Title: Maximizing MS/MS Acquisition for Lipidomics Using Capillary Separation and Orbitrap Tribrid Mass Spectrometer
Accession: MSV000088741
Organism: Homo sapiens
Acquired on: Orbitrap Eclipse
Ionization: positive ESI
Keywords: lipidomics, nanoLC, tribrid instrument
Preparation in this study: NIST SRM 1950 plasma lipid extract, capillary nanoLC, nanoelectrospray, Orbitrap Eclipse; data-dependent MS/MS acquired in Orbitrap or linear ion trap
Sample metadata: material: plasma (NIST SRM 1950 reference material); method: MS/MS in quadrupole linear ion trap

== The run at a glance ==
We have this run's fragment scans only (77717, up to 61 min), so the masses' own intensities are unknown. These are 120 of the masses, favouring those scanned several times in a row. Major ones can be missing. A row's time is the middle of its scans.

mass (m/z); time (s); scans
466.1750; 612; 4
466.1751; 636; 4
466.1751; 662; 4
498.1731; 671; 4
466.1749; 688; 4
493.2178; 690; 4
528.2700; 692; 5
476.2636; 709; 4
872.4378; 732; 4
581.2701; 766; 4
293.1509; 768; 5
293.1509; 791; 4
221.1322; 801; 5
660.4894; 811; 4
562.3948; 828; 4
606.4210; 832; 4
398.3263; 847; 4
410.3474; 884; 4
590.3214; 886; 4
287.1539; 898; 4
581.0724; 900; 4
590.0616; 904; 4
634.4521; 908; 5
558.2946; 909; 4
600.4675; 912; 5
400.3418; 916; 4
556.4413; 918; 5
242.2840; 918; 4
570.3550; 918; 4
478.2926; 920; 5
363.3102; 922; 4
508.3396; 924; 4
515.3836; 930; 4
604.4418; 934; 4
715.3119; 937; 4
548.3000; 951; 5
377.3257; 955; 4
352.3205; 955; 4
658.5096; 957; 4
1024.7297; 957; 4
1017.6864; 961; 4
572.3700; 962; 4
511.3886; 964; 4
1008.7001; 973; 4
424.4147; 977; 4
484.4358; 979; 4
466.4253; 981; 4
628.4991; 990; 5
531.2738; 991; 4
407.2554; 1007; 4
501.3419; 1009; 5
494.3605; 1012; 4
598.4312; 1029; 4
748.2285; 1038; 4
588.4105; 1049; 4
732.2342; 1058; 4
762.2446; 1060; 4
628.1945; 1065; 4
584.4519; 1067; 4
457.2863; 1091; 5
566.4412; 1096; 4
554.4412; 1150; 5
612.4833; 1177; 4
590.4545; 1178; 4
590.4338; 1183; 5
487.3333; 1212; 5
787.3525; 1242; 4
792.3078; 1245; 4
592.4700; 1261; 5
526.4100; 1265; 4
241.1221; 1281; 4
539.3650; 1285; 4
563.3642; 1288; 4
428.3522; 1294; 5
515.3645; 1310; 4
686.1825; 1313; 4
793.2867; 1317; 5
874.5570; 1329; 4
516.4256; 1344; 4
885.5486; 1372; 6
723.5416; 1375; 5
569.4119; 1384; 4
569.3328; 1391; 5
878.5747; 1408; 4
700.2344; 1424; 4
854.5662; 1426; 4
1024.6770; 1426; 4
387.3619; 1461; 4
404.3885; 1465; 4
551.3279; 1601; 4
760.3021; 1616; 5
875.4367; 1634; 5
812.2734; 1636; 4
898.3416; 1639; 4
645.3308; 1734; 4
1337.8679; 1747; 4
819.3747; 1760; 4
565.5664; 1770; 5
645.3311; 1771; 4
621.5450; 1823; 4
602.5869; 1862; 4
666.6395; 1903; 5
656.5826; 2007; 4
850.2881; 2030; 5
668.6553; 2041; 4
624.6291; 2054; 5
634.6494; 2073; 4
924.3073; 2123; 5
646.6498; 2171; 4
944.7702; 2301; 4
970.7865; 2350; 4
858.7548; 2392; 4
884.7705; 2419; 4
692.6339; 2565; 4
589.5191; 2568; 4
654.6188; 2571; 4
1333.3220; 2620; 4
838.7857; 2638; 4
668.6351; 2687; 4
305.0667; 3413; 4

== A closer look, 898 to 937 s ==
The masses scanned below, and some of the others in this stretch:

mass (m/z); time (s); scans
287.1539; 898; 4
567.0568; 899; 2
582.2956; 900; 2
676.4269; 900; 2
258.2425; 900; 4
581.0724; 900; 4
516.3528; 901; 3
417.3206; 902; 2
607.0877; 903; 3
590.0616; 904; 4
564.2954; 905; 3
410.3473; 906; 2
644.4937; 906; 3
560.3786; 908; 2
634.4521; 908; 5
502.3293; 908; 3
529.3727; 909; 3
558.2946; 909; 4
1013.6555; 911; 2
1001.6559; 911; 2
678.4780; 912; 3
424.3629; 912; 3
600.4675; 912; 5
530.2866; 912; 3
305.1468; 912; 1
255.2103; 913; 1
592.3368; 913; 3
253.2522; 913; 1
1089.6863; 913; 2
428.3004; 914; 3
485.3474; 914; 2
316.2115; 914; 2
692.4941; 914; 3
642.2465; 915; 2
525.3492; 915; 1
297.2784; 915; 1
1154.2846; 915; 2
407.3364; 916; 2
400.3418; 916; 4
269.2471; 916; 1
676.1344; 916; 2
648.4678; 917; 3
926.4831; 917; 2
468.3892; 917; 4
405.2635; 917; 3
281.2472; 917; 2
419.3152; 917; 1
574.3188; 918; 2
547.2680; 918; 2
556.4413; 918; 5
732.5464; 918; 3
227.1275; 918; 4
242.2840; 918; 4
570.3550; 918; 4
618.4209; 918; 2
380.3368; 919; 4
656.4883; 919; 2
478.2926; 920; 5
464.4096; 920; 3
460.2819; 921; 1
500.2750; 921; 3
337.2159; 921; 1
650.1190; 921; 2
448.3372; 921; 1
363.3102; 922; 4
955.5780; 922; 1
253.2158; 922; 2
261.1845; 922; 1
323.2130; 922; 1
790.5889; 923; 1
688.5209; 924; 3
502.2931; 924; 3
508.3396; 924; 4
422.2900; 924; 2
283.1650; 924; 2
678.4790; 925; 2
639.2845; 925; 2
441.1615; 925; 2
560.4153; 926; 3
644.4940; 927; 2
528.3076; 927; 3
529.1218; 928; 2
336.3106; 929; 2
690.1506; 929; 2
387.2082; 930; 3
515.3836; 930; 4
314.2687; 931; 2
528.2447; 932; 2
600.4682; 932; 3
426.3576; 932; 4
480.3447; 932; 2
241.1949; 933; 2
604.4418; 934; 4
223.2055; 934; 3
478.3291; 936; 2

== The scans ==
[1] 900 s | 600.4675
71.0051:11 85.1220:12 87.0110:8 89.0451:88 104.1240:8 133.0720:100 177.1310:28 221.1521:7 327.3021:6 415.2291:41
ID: Composition C30H66NO10+; not identified further. This scan alone may not settle the call.

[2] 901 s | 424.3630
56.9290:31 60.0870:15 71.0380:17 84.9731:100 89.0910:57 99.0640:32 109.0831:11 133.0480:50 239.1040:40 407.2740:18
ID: Composition C22H50NO6+; not identified further. This scan alone may not settle the call.

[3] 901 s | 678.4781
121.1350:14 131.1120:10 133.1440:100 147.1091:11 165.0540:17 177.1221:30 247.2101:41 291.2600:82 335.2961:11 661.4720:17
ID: Composition C35H68NO11+; not identified further. This scan alone may not settle the call. Much of the strong signal is not assigned to this ion.

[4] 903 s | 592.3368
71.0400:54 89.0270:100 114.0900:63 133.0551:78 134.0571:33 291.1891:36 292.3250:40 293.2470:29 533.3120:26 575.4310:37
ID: Best ion formula, uncertain: C30H52NNaO7P+. This scan alone may not settle the call.

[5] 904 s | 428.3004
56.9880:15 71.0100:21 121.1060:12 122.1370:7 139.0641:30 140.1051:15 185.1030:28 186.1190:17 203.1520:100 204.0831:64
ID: Best ion formula, uncertain: C23H42NO6+. This scan alone may not settle the call.

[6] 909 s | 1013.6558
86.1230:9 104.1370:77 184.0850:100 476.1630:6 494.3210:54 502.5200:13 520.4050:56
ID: A weak lead: LPC 16:0, C24H50NO7P, [2M+Na]+. Another ion of the same compound would help confirm this. Estimated probability 0.60.

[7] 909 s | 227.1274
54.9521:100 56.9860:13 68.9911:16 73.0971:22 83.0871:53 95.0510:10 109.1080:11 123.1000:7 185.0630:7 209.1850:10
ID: Composition C12H19O4+; not identified further. This scan alone may not settle the call. Much of the strong signal is not assigned to this ion.

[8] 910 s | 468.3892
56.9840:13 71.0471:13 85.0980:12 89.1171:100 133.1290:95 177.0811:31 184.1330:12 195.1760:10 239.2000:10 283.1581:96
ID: Best ion formula, uncertain: C24H54NO7+. This scan alone may not settle the call. Much of the strong signal is not assigned to this ion.

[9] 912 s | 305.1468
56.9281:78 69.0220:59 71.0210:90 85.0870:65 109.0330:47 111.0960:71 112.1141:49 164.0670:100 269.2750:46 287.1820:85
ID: Best ion formula, uncertain: C14H22N2NaO4+. Another ion of the same compound would help confirm this.

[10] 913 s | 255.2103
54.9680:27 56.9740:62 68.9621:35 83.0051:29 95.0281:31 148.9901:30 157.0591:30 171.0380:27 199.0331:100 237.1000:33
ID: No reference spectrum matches. Formula: undetermined.

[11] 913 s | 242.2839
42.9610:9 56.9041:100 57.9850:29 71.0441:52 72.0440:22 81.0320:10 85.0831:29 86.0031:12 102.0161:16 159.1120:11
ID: Best ion formula, uncertain: C16H36N+. Much of the strong signal is not assigned to this ion.

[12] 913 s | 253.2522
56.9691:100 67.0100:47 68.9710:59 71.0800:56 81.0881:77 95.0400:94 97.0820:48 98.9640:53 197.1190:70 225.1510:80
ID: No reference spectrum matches. Formula: undetermined.

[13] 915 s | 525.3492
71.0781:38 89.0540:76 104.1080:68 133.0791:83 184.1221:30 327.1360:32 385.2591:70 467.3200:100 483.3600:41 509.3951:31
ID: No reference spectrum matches. Formula: undetermined.

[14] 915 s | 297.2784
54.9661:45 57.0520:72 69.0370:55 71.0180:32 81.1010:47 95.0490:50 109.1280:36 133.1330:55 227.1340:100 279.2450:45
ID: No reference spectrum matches. Formula: undetermined.

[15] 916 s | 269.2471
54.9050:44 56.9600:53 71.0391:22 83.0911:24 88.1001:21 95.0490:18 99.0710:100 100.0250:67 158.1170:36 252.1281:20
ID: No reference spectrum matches. Formula: undetermined.

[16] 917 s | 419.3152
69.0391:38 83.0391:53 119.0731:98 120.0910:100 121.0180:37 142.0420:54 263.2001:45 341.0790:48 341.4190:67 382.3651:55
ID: Best ion formula, uncertain: C26H43O4+. Much of the strong signal is not assigned to this ion.

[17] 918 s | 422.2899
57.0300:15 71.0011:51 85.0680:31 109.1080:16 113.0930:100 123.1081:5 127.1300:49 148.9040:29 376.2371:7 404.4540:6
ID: Best ion formula, uncertain: C24H40NO5+. Much of the strong signal is not assigned to this ion.

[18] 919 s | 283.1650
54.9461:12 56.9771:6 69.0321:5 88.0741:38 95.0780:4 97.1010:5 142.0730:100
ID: Best ion formula, uncertain: C14H23N2O4+. This scan alone may not settle the call. Estimated probability 0.73.
Ranked candidates for C7H11NO2 [2M+H]+:
1-morpholin-4-ylprop-2-en-1-one, C=CC(=O)N1CCOCC1, p=0.24
something else, p=0.76
Fragment ions:
97.1010 C7H13+

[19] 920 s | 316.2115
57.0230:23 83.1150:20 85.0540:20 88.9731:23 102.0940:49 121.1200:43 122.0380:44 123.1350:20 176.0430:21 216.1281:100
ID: Best ion formula, uncertain: C16H30NO5+. This scan alone may not settle the call. Much of the strong signal is not assigned to this ion.

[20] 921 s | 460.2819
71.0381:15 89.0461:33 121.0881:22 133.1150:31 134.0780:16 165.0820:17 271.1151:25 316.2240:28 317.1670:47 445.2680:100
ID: Best ion formula, uncertain: C23H43NO6P+. Another ion of the same compound would help confirm this.

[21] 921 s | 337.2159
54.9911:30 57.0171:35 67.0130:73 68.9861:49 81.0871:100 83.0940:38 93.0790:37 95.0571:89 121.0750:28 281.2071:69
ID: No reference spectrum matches. Formula: undetermined.

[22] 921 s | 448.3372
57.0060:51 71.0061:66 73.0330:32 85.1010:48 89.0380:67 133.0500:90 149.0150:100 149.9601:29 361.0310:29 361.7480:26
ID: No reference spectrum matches. Formula: undetermined.

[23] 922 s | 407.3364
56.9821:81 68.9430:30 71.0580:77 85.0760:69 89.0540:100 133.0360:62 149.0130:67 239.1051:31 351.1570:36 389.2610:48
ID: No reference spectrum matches. Formula: undetermined.

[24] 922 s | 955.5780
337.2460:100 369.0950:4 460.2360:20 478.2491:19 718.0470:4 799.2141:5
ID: Best ion formula, uncertain: C46H89N2O14P2+. Another ion of the same compound would help confirm this. Estimated probability 0.61.

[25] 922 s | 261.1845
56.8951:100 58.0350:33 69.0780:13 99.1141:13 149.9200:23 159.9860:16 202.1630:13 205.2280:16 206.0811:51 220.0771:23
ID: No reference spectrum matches. Formula: undetermined.

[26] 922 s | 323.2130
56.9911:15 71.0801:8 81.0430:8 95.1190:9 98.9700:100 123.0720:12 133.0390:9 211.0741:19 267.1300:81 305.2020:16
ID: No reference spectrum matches. Formula: undetermined. Losses from the precursor: H2O to 305.2020.

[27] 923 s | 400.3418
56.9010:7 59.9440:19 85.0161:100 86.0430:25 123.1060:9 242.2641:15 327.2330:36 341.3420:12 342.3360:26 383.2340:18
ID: Composition C23H46NO4+; not identified further. Estimated probability 0.93.
Fragment ions:
342.3360 C21H44NO2+ (C2H2O2 lost)

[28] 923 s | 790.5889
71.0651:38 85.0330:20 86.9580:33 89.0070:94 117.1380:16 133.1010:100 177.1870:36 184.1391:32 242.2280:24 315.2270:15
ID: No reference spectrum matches. Formula: undetermined.

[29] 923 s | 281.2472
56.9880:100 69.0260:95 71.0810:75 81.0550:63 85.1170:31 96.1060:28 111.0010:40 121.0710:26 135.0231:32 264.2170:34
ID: Best ion formula, uncertain: C18H33O2+. This scan alone may not settle the call. Much of the strong signal is not assigned to this ion.

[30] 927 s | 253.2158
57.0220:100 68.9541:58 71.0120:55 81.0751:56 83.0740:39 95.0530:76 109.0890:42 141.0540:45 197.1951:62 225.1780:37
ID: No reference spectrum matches. Formula: undetermined.

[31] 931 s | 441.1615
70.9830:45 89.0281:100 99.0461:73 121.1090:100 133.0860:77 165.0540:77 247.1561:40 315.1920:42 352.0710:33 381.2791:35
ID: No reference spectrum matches. Formula: undetermined.

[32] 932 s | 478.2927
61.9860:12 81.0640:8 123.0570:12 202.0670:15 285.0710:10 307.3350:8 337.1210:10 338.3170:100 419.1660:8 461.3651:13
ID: Composition C23H45NO7P+; not identified further. Estimated probability 0.97. Likely class: Glycerophospholipids. This scan alone may not settle the call.
Fragment ions:
307.3350 C22H43+

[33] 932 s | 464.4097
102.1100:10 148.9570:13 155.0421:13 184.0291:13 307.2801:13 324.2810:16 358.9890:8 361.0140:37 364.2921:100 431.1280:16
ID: Best ion formula, uncertain: C29H54NO3+. This scan alone may not settle the call. Much of the strong signal is not assigned to this ion.

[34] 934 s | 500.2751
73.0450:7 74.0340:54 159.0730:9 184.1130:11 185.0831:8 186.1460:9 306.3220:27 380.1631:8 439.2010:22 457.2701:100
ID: Composition C23H44NNaO7P+; not identified further. Another ion of the same compound would help confirm this.

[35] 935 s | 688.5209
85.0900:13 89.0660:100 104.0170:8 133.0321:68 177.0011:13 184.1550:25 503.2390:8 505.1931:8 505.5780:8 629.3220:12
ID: Best ion formula, uncertain: C34H74NO12+. This scan alone may not settle the call. Much of the strong signal is not assigned to this ion.

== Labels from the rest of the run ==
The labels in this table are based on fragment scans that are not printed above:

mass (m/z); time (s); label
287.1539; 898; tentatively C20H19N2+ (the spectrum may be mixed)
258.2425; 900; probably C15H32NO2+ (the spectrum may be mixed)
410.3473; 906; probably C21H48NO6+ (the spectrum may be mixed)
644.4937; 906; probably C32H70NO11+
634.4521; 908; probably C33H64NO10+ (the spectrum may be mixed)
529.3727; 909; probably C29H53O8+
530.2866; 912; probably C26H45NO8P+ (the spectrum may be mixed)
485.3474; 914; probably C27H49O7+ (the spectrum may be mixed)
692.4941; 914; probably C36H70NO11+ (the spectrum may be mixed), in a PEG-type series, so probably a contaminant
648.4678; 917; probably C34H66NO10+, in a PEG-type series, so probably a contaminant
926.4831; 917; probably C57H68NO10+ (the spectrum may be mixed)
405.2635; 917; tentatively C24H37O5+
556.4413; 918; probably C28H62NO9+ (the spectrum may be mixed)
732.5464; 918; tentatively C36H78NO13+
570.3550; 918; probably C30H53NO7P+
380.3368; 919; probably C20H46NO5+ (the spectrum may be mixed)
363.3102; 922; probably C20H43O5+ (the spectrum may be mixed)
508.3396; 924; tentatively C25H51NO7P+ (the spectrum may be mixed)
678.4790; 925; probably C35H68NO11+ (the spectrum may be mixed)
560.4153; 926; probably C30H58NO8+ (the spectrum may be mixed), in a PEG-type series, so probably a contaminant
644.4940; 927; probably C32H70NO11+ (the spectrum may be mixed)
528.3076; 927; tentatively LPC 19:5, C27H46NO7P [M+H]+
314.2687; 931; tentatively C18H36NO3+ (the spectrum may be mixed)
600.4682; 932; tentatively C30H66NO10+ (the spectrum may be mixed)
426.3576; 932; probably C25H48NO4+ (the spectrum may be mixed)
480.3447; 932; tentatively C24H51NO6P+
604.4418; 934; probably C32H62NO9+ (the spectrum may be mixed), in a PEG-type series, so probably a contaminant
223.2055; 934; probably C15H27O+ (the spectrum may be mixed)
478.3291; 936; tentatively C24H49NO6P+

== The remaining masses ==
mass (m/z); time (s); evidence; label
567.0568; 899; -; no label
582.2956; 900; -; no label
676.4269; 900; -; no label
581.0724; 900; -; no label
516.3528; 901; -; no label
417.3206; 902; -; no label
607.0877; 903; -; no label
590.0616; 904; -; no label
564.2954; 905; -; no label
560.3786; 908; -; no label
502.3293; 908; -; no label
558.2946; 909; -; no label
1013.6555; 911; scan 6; tentatively LPC 16:0, C24H50NO7P [2M+Na]+
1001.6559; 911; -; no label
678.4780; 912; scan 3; probably C35H68NO11+ (the spectrum may be mixed)
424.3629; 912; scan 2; probably C22H50NO6+
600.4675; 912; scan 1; probably C30H66NO10+
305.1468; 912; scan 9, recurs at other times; tentatively C14H22N2NaO4+ (perhaps background, or a peak's tail)
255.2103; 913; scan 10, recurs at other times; no label (perhaps background, or a peak's tail)
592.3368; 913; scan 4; tentatively C30H52NNaO7P+
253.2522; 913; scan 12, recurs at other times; no label (perhaps background, or a peak's tail)
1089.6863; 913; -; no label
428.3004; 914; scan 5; tentatively C23H42NO6+
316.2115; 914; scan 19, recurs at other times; tentatively C16H30NO5+ (the spectrum may be mixed) (perhaps background, or a peak's tail)
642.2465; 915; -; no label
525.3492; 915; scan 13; no label
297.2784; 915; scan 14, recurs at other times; no label (perhaps background, or a peak's tail)
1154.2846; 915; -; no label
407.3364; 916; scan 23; no label
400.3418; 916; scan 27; C23H46NO4+
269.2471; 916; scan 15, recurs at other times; no label (perhaps background, or a peak's tail)
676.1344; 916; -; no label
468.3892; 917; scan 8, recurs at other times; tentatively C24H54NO7+ (the spectrum may be mixed) (perhaps background, or a peak's tail)
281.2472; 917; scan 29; tentatively C18H33O2+ (the spectrum may be mixed)
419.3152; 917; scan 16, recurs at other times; tentatively C26H43O4+ (the spectrum may be mixed) (perhaps background, or a peak's tail)
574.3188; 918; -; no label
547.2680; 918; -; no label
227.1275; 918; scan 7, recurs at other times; probably C12H19O4+ (the spectrum may be mixed) (perhaps background, or a peak's tail)
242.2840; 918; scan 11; tentatively C16H36N+ (the spectrum may be mixed)
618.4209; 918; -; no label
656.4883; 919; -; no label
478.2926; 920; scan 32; probably C23H45NO7P+
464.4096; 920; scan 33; tentatively C29H54NO3+ (the spectrum may be mixed)
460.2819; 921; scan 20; tentatively C23H43NO6P+
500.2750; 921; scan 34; probably C23H44NNaO7P+
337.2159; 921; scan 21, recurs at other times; no label (perhaps background, or a peak's tail)
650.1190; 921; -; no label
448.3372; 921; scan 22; no label
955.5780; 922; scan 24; tentatively C46H89N2O14P2+
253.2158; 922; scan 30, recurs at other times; no label (perhaps background, or a peak's tail)
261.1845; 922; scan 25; no label
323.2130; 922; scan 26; no label
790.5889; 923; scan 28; no label
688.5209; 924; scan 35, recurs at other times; tentatively C34H74NO12+ (the spectrum may be mixed) (perhaps background, or a peak's tail)
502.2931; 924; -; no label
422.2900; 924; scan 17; tentatively C24H40NO5+ (the spectrum may be mixed)
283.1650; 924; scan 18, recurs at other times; tentatively C14H23N2O4+ (perhaps background, or a peak's tail)
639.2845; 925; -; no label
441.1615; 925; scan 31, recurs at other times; no label (perhaps background, or a peak's tail)
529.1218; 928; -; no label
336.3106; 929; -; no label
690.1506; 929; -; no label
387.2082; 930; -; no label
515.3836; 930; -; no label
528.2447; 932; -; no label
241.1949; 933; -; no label